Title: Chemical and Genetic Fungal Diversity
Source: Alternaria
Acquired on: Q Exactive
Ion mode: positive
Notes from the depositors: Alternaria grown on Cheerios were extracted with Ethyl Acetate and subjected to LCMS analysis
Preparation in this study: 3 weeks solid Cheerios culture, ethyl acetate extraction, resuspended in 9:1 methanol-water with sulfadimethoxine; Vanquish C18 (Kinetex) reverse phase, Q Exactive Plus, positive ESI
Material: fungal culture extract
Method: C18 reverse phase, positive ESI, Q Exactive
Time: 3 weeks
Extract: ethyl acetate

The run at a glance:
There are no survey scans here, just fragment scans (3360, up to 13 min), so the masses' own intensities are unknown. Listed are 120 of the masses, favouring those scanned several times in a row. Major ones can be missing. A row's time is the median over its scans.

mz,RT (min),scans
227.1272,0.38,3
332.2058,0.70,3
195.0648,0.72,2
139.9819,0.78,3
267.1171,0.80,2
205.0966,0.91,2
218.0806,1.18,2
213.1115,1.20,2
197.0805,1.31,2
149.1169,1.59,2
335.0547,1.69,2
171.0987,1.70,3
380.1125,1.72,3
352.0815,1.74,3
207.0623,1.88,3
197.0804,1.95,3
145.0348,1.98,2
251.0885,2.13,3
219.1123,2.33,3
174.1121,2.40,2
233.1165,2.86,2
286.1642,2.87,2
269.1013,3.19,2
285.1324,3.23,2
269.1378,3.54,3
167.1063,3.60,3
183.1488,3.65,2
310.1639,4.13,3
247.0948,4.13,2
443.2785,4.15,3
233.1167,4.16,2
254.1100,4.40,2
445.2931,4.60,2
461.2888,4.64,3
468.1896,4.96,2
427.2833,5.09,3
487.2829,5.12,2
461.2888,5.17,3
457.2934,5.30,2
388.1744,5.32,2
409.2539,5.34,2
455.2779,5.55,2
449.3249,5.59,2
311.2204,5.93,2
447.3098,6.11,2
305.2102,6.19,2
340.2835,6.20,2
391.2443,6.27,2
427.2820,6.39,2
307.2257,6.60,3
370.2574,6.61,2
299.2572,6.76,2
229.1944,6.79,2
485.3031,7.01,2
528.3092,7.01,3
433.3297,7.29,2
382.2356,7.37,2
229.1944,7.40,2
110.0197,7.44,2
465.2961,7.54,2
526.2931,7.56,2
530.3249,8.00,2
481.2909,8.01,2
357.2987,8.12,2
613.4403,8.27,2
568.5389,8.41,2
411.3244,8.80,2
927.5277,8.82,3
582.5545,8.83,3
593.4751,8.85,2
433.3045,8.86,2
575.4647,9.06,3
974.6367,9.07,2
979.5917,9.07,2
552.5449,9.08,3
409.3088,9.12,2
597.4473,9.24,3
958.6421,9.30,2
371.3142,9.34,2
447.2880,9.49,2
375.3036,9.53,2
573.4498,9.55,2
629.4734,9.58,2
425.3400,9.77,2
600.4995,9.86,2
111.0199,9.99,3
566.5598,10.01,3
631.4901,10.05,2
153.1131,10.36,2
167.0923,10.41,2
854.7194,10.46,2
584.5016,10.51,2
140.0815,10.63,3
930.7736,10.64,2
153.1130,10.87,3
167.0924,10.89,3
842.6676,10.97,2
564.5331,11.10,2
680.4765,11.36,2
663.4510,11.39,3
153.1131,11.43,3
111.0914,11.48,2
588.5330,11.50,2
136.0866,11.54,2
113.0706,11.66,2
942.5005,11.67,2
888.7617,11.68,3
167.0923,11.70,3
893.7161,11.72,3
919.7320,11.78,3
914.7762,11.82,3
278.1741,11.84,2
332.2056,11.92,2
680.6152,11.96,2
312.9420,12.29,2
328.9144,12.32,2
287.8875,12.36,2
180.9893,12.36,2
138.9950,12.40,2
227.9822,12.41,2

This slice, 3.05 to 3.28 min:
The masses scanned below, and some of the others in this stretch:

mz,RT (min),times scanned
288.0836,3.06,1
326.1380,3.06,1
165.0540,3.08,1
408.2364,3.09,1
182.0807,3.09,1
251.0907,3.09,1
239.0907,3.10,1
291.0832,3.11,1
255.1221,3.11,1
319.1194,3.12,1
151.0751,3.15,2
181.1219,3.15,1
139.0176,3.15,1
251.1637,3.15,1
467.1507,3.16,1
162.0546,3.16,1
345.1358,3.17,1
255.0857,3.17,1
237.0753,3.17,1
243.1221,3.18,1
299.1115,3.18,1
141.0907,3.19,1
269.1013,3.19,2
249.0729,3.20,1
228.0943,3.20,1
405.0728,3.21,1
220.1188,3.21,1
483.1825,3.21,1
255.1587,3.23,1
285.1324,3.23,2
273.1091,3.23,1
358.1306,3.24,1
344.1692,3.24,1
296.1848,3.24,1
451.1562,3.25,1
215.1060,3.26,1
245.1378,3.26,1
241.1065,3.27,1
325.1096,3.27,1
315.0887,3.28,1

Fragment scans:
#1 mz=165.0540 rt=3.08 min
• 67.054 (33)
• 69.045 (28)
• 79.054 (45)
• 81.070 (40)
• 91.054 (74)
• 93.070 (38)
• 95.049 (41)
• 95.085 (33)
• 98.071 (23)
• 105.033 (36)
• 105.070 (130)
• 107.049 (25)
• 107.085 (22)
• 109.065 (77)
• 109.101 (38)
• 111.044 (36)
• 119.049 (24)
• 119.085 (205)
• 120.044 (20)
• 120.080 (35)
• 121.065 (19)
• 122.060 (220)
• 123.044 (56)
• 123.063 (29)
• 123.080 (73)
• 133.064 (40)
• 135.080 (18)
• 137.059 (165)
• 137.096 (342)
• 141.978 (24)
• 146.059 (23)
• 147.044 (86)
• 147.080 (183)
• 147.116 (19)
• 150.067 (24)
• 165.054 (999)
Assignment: Mass differences fit H2O to 147.044, CO to 137.059, C2H2O to 123.044, C2H2O3 to 91.054. Small ions: 137.059 C8H9O2+, 123.044 C7H7O2+, 121.065 C8H9O+, 111.044 C6H7O2+, 109.065 C7H9O+, 107.049 C7H7O+, 105.070 C8H9+, 98.071 C4H8N3+, 95.049 C6H7O+, 93.070 C7H9+, 91.054 C7H7+, 81.070 C6H9+, 79.054 C6H7+, 69.045 C3H5N2+, 67.054 C5H7+. Commonly read as 91.054 (benzyl or tropylium), though other structures fit. No confident formula. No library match.

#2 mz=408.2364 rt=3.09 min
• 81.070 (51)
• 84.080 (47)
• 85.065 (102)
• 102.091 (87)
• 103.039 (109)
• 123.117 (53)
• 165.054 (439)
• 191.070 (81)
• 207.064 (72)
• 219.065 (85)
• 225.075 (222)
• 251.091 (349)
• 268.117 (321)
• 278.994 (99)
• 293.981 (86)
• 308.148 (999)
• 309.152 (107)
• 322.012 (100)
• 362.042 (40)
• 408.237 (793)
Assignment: Best ion formula, uncertain: C22H34NO6+. Confidence 0.58.
Peak assignments: m/z 408.237 precursor; m/z 308.148 C16H22NO5+; m/z 268.117 C13H18NO5+; m/z 251.091 C13H15O5+; m/z 225.075 C11H13O5+; m/z 219.065 C12H11O4+; m/z 207.064 C11H11O4+; m/z 191.070 C11H11O3+; m/z 165.054 C9H9O3+; m/z 123.117 C9H15+; m/z 103.039 C4H7O3+; m/z 102.091 C5H12NO+; m/z 85.065 C5H9O+; m/z 84.080 C5H10N+; m/z 81.070 C6H9+

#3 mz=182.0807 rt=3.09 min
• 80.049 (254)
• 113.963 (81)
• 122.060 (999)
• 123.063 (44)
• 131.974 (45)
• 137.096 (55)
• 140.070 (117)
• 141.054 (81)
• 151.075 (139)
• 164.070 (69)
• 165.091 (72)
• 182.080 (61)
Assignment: Likely formula C9H11NO3 ([M+H]+, ion C9H12NO3+). Confidence 0.99.
Peak assignments: m/z 182.080 precursor; m/z 164.070 C9H10NO2+; m/z 141.054 C7H9O3+; m/z 140.070 C7H10NO2+; m/z 122.060 C7H8NO+; m/z 80.049 C5H6N+

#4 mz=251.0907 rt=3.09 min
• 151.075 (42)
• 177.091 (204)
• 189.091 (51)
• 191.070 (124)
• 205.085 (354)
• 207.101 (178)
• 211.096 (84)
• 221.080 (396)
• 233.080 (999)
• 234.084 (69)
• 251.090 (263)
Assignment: Ion formula C13H15O5+; adduct and structure open. Confidence 1.00.
Peak assignments: m/z 251.090 precursor; m/z 233.080 C13H13O4+; m/z 221.080 C12H13O4+; m/z 207.101 C12H15O3+; m/z 205.085 C12H13O3+; m/z 191.070 C11H11O3+; m/z 189.091 C12H13O2+; m/z 177.091 C11H13O2+; m/z 151.075 C9H11O2+

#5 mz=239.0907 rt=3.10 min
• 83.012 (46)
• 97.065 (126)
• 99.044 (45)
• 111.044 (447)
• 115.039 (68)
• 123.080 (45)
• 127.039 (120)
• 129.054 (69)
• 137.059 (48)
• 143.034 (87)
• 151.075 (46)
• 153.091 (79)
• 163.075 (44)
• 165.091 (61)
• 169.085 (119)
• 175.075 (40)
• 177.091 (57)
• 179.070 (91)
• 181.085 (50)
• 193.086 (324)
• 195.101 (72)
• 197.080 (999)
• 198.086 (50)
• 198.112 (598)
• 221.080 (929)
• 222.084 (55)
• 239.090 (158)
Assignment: Likely formula C12H14O5 ([M+H]+, ion C12H15O5+). Confidence 0.89.
Peak assignments: m/z 239.090 precursor; m/z 221.080 C12H13O4+; m/z 197.080 C10H13O4+; m/z 195.101 C11H15O3+; m/z 193.086 C11H13O3+; m/z 181.085 C10H13O3+; m/z 179.070 C10H11O3+; m/z 177.091 C11H13O2+; m/z 175.075 C11H11O2+; m/z 169.085 C9H13O3+; m/z 165.091 C10H13O2+; m/z 163.075 C10H11O2+; m/z 153.091 C9H13O2+; m/z 151.075 C9H11O2+; m/z 143.034 C6H7O4+; m/z 137.059 C8H9O2+; m/z 129.054 C6H9O3+; m/z 127.039 C6H7O3+; m/z 123.080 C8H11O+; m/z 115.039 C5H7O3+; m/z 111.044 C6H7O2+; m/z 99.044 C5H7O2+; m/z 97.065 C6H9O+; m/z 83.012 C4H3O2+

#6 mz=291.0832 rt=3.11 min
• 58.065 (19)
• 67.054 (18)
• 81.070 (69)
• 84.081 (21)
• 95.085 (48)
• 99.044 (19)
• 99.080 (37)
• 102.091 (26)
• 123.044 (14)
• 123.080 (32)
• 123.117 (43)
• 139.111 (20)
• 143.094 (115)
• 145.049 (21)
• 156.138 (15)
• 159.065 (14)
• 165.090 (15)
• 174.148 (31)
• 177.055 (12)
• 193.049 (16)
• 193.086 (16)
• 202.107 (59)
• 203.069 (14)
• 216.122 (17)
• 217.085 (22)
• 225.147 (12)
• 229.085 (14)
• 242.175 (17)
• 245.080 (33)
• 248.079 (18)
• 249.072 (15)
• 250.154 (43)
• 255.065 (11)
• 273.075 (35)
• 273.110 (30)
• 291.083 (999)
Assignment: Mass differences fit C2H2O to 249.072. Small ions: 159.065 C7H11O4+, 145.049 C6H9O4+, 139.111 C9H15O+, 123.117 C9H15+, 123.080 C8H11O+, 123.044 C7H7O2+, 102.091 C5H12NO+, 99.080 C6H11O+, 99.044 C5H7O2+, 95.085 C7H11+, 84.081 C5H10N+, 81.070 C6H9+, 67.054 C5H7+, 58.065 C3H8N+. Commonly read as 84.081 (lysine or pipecolate immonium), though other structures fit. No confident formula. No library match.

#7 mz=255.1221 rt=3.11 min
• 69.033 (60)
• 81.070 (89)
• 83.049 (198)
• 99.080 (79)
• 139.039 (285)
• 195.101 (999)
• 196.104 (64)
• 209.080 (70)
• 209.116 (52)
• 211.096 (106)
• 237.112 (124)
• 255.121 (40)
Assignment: Likely formula C13H18O5 ([M+H]+, ion C13H19O5+). Confidence 0.95.
Peak assignments: m/z 255.121 precursor; m/z 237.112 C13H17O4+; m/z 211.096 C11H15O4+; m/z 209.116 C12H17O3+; m/z 209.080 C11H13O4+; m/z 195.101 C11H15O3+; m/z 139.039 C7H7O3+; m/z 99.080 C6H11O+; m/z 83.049 C5H7O+; m/z 81.070 C6H9+; m/z 69.033 C4H5O+

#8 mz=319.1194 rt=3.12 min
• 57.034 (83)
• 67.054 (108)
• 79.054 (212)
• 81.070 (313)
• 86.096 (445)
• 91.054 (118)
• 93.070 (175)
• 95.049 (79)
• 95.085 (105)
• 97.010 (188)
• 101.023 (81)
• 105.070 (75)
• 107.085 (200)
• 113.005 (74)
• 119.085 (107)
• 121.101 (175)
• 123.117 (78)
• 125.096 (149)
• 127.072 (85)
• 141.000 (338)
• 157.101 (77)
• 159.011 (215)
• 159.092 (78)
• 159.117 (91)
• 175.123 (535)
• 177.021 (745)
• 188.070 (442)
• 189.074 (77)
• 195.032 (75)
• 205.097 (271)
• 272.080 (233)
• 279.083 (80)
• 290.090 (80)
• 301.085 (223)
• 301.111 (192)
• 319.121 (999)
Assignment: Formula candidates: C17H20ClN2O2+, score 0.68. The first would be C17H19ClN2O2 as [M+H]+. Under C17H20ClN2O2+: fragments: 205.097 C11H13N2O2+, 195.032 C9H8ClN2O+, 188.070 C11H10NO2+, 177.021 C9H6ClN2+, 175.123 C11H15N2+, 159.117 C12H15+, 159.092 C10H11N2+, 157.101 C12H13+, 125.096 C8H13O+, 123.117 C9H15+, 119.085 C9H11+, 107.085 C8H11+, 105.070 C8H9+, 95.085 C7H11+, 95.049 C6H7O+, 93.070 C7H9+, 91.054 C7H7+, 86.096 C5H12N+, 81.070 C6H9+, 79.054 C6H7+, 67.054 C5H7+, 57.034 C3H5O+. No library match.

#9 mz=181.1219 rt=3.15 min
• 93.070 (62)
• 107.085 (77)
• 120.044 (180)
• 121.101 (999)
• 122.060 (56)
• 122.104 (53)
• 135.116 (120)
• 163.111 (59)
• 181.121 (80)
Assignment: Ion formula C11H17O2+; adduct and structure open. Confidence 0.99.
Peak assignments: m/z 181.121 precursor; m/z 163.111 C11H15O+; m/z 135.116 C10H15+; m/z 107.085 C8H11+; m/z 93.070 C7H9+

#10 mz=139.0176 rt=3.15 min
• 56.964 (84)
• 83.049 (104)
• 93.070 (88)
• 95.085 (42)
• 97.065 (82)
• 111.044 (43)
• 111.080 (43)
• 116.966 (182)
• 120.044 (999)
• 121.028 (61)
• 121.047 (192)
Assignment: No confident formula. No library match.

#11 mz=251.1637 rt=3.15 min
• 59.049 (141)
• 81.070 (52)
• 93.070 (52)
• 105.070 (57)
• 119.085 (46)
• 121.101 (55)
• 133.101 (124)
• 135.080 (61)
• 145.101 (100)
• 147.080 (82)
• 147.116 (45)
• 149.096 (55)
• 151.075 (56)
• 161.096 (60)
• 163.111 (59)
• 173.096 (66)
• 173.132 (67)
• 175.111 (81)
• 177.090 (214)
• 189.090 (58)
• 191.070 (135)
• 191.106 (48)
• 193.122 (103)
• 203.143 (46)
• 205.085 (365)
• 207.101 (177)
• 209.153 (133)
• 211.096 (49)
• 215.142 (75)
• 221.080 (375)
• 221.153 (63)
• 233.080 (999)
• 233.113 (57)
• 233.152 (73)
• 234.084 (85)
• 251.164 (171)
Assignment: Ion formula C15H23O3+; adduct and structure open. This scan alone may not settle the call. Some main peaks are unassigned, so the spectrum may be mixed.

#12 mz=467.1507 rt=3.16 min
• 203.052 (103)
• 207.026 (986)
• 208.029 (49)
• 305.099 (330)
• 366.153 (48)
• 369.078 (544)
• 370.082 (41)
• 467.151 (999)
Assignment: Likely formula C20H28O11 ([M+Na]+, ion C20H28NaO11+). Confidence 0.99.
Peak assignments: m/z 467.151 precursor; m/z 369.078 C14H18NaO10+; m/z 305.099 C14H18NaO6+; m/z 207.026 C8H8NaO5+; m/z 203.052 C6H12NaO6+

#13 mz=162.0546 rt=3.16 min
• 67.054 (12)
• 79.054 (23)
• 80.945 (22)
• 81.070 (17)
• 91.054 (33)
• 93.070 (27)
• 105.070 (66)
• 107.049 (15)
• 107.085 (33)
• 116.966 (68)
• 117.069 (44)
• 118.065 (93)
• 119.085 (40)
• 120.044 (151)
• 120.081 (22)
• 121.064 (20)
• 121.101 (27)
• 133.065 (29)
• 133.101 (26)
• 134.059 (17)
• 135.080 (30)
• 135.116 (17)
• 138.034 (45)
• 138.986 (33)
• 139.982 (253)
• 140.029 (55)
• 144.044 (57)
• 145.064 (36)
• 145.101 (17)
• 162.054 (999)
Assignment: Likely formula C9H7NO2 ([M+H]+, ion C9H8NO2+).

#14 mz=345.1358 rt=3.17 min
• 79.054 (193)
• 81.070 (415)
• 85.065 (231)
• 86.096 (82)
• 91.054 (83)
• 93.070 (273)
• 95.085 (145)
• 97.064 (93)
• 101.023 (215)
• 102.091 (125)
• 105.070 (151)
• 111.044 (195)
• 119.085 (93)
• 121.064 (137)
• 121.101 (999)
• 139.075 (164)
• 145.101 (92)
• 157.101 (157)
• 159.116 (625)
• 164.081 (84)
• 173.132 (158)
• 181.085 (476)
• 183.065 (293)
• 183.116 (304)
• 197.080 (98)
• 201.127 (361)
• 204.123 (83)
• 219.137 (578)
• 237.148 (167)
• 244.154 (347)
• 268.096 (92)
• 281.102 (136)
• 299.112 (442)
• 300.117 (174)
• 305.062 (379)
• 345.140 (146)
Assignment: Small ions: 173.132 C13H17+, 159.116 C12H15+, 157.101 C12H13+, 145.101 C11H13+, 139.075 C8H11O2+, 121.064 C8H9O+, 119.085 C9H11+, 111.044 C6H7O2+, 105.070 C8H9+, 102.091 C5H12NO+, 101.023 C4H5O3+, 97.064 C6H9O+, 95.085 C7H11+, 93.070 C7H9+, 91.054 C7H7+, 86.096 C5H12N+, 85.065 C5H9O+, 81.070 C6H9+, 79.054 C6H7+. No confident formula. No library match.

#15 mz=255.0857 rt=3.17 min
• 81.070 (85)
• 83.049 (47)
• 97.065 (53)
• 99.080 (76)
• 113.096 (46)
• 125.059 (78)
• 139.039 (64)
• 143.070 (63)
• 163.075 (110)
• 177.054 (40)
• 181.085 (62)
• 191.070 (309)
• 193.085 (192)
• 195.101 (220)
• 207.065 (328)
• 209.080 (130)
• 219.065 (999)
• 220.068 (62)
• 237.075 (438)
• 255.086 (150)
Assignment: Likely formula C12H14O6 ([M+H]+, ion C12H15O6+). Confidence 0.87.
Peak assignments: m/z 255.086 precursor; m/z 237.075 C12H13O5+; m/z 219.065 C12H11O4+; m/z 209.080 C11H13O4+; m/z 207.065 C11H11O4+; m/z 193.085 C11H13O3+; m/z 191.070 C11H11O3+; m/z 181.085 C10H13O3+; m/z 177.054 C10H9O3+; m/z 163.075 C10H11O2+; m/z 143.070 C7H11O3+; m/z 139.039 C7H7O3+; m/z 125.059 C7H9O2+; m/z 99.080 C6H11O+; m/z 97.065 C6H9O+; m/z 83.049 C5H7O+; m/z 81.070 C6H9+

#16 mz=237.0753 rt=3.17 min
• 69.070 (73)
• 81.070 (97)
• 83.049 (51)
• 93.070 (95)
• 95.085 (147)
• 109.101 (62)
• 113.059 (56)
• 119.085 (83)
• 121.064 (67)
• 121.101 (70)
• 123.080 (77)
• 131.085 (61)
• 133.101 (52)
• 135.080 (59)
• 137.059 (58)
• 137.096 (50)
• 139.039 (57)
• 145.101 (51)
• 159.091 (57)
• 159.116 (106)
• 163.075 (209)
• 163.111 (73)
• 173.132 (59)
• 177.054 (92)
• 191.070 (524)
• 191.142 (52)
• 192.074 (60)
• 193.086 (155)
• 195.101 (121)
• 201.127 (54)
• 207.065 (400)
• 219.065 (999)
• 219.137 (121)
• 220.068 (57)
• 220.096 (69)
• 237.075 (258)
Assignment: Elutes with scan 15, and together they fit one molecule, C12H14O6, as [M+H]+ there and [M+H-H2O]+ here. So this ion is probably C12H13O5+.
Peak assignments: m/z 237.075 precursor; m/z 219.065 C12H11O4+; m/z 207.065 C11H11O4+; m/z 193.086 C11H13O3+; m/z 191.070 C11H11O3+; m/z 177.054 C10H9O3+; m/z 163.075 C10H11O2+; m/z 139.039 C7H7O3+; m/z 137.096 C9H13O+; m/z 137.059 C8H9O2+; m/z 135.080 C9H11O+; m/z 131.085 C10H11+; m/z 123.080 C8H11O+; m/z 121.064 C8H9O+; m/z 119.085 C9H11+; m/z 113.059 C6H9O2+; m/z 93.070 C7H9+; m/z 83.049 C5H7O+; m/z 81.070 C6H9+; m/z 69.070 C5H9+

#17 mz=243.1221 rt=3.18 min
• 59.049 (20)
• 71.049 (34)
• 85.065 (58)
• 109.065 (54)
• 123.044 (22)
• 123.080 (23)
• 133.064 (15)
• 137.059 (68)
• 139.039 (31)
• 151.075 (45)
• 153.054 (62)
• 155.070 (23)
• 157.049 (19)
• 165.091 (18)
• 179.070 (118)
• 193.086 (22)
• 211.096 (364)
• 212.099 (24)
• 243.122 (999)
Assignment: Likely formula C12H18O5 ([M+H]+, ion C12H19O5+). Confidence 0.98.
Peak assignments: m/z 243.122 precursor; m/z 211.096 C11H15O4+; m/z 193.086 C11H13O3+; m/z 179.070 C10H11O3+; m/z 165.091 C10H13O2+; m/z 157.049 C7H9O4+; m/z 155.070 C8H11O3+; m/z 153.054 C8H9O3+; m/z 151.075 C9H11O2+; m/z 139.039 C7H7O3+; m/z 137.059 C8H9O2+; m/z 133.064 C9H9O+; m/z 123.080 C8H11O+; m/z 123.044 C7H7O2+; m/z 109.065 C7H9O+; m/z 85.065 C5H9O+; m/z 71.049 C4H7O+; m/z 59.049 C3H7O+

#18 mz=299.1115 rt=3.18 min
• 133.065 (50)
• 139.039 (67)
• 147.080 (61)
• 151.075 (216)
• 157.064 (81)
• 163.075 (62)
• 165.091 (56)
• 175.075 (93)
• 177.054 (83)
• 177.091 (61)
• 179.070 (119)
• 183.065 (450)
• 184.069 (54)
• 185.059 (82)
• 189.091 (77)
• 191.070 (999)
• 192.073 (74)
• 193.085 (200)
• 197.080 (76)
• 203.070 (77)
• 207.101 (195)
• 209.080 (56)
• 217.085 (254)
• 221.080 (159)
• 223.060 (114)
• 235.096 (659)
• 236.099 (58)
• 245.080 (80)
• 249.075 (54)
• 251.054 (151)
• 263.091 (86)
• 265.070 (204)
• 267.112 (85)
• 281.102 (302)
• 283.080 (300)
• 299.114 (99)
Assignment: Ion formula C14H19O7+; adduct and structure open. Another ion of the same compound would help confirm this. Confidence 0.93.
Peak assignments: m/z 299.114 precursor; m/z 283.080 C13H15O7+; m/z 281.102 C14H17O6+; m/z 265.070 C13H13O6+; m/z 263.091 C14H15O5+; m/z 251.054 C12H11O6+; m/z 249.075 C13H13O5+; m/z 245.080 C14H13O4+; m/z 235.096 C13H15O4+; m/z 223.060 C11H11O5+; m/z 221.080 C12H13O4+; m/z 217.085 C13H13O3+; m/z 209.080 C11H13O4+; m/z 207.101 C12H15O3+; m/z 203.070 C12H11O3+; m/z 197.080 C10H13O4+; m/z 193.085 C11H13O3+; m/z 191.070 C11H11O3+; m/z 189.091 C12H13O2+; m/z 185.059 C12H9O2+; m/z 183.065 C9H11O4+; m/z 179.070 C10H11O3+; m/z 177.091 C11H13O2+; m/z 177.054 C10H9O3+; m/z 175.075 C11H11O2+; m/z 165.091 C10H13O2+; m/z 163.075 C10H11O2+; m/z 157.064 C11H9O+; m/z 151.075 C9H11O2+; m/z 147.080 C10H11O+; m/z 139.039 C7H7O3+; m/z 133.065 C9H9O+

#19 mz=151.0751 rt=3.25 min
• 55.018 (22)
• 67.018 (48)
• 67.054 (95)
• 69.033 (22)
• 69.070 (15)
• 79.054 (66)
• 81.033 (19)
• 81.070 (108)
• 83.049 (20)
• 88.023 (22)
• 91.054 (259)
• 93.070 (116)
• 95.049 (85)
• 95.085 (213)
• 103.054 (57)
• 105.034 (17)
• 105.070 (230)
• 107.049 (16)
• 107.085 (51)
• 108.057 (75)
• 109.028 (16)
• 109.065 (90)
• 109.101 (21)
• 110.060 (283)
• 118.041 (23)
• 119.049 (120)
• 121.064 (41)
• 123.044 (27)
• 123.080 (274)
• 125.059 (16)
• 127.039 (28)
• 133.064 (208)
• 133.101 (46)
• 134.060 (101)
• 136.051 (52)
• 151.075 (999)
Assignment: Ion formula C9H11O2+; adduct and structure open. Confidence 1.00.
Peak assignments: m/z 151.075 precursor; m/z 136.051 C8H8O2+•; m/z 133.064 C9H9O+; m/z 125.059 C7H9O2+; m/z 123.080 C8H11O+; m/z 123.044 C7H7O2+; m/z 121.064 C8H9O+; m/z 119.049 C8H7O+; m/z 109.065 C7H9O+; m/z 109.028 C6H5O2+; m/z 108.057 C7H8O+•; m/z 107.085 C8H11+; m/z 107.049 C7H7O+; m/z 105.070 C8H9+; m/z 105.034 C7H5O+; m/z 103.054 C8H7+; m/z 95.085 C7H11+; m/z 95.049 C6H7O+; m/z 93.070 C7H9+; m/z 91.054 C7H7+; m/z 83.049 C5H7O+; m/z 81.070 C6H9+; m/z 81.033 C5H5O+; m/z 79.054 C6H7+; m/z 69.070 C5H9+; m/z 69.033 C4H5O+; m/z 67.054 C5H7+; m/z 67.018 C4H3O+; m/z 55.018 C3H3O+

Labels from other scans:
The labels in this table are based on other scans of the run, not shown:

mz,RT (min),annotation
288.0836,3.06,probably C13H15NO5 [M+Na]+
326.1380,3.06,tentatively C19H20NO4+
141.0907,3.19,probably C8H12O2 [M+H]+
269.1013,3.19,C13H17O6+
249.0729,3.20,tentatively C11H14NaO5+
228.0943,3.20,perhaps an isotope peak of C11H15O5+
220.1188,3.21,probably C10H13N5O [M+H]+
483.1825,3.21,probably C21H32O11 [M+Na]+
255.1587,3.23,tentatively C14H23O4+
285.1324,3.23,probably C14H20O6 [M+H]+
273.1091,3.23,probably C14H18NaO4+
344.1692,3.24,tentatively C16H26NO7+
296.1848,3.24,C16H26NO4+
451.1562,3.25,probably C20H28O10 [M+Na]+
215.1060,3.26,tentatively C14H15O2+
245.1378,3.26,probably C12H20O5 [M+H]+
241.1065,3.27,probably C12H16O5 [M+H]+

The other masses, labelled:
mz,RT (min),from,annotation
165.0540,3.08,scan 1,unassigned
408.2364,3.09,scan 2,tentatively C22H34NO6+
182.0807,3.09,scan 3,probably C9H11NO3 [M+H]+
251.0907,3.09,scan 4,C13H15O5+
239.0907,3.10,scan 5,probably C12H14O5 [M+H]+
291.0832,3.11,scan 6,unassigned
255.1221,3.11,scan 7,probably C13H18O5 [M+H]+
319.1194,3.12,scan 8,unassigned
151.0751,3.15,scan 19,C9H11O2+
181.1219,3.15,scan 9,C11H17O2+
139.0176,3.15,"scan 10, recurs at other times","unassigned (perhaps background, or a peak's tail)"
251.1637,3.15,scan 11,probably C15H23O3+ (the spectrum may be mixed)
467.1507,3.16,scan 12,probably C20H28O11 [M+Na]+
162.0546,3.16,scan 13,probably C9H7NO2 [M+H]+
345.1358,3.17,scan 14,unassigned
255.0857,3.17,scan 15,probably C12H14O6 [M+H]+
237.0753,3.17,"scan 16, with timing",probably [M+H-H2O]+ of the molecule that gives 255.0857 (C12H14O6)
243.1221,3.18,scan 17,probably C12H18O5 [M+H]+
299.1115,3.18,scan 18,probably C14H19O7+
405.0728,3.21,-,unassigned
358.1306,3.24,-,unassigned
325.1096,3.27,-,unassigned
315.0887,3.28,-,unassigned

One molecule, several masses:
- At 3.17 min, 2 masses probably come from one molecule, C12H14O6: 255.0857 [M+H]+ and 237.0753 [M+H-H2O]+.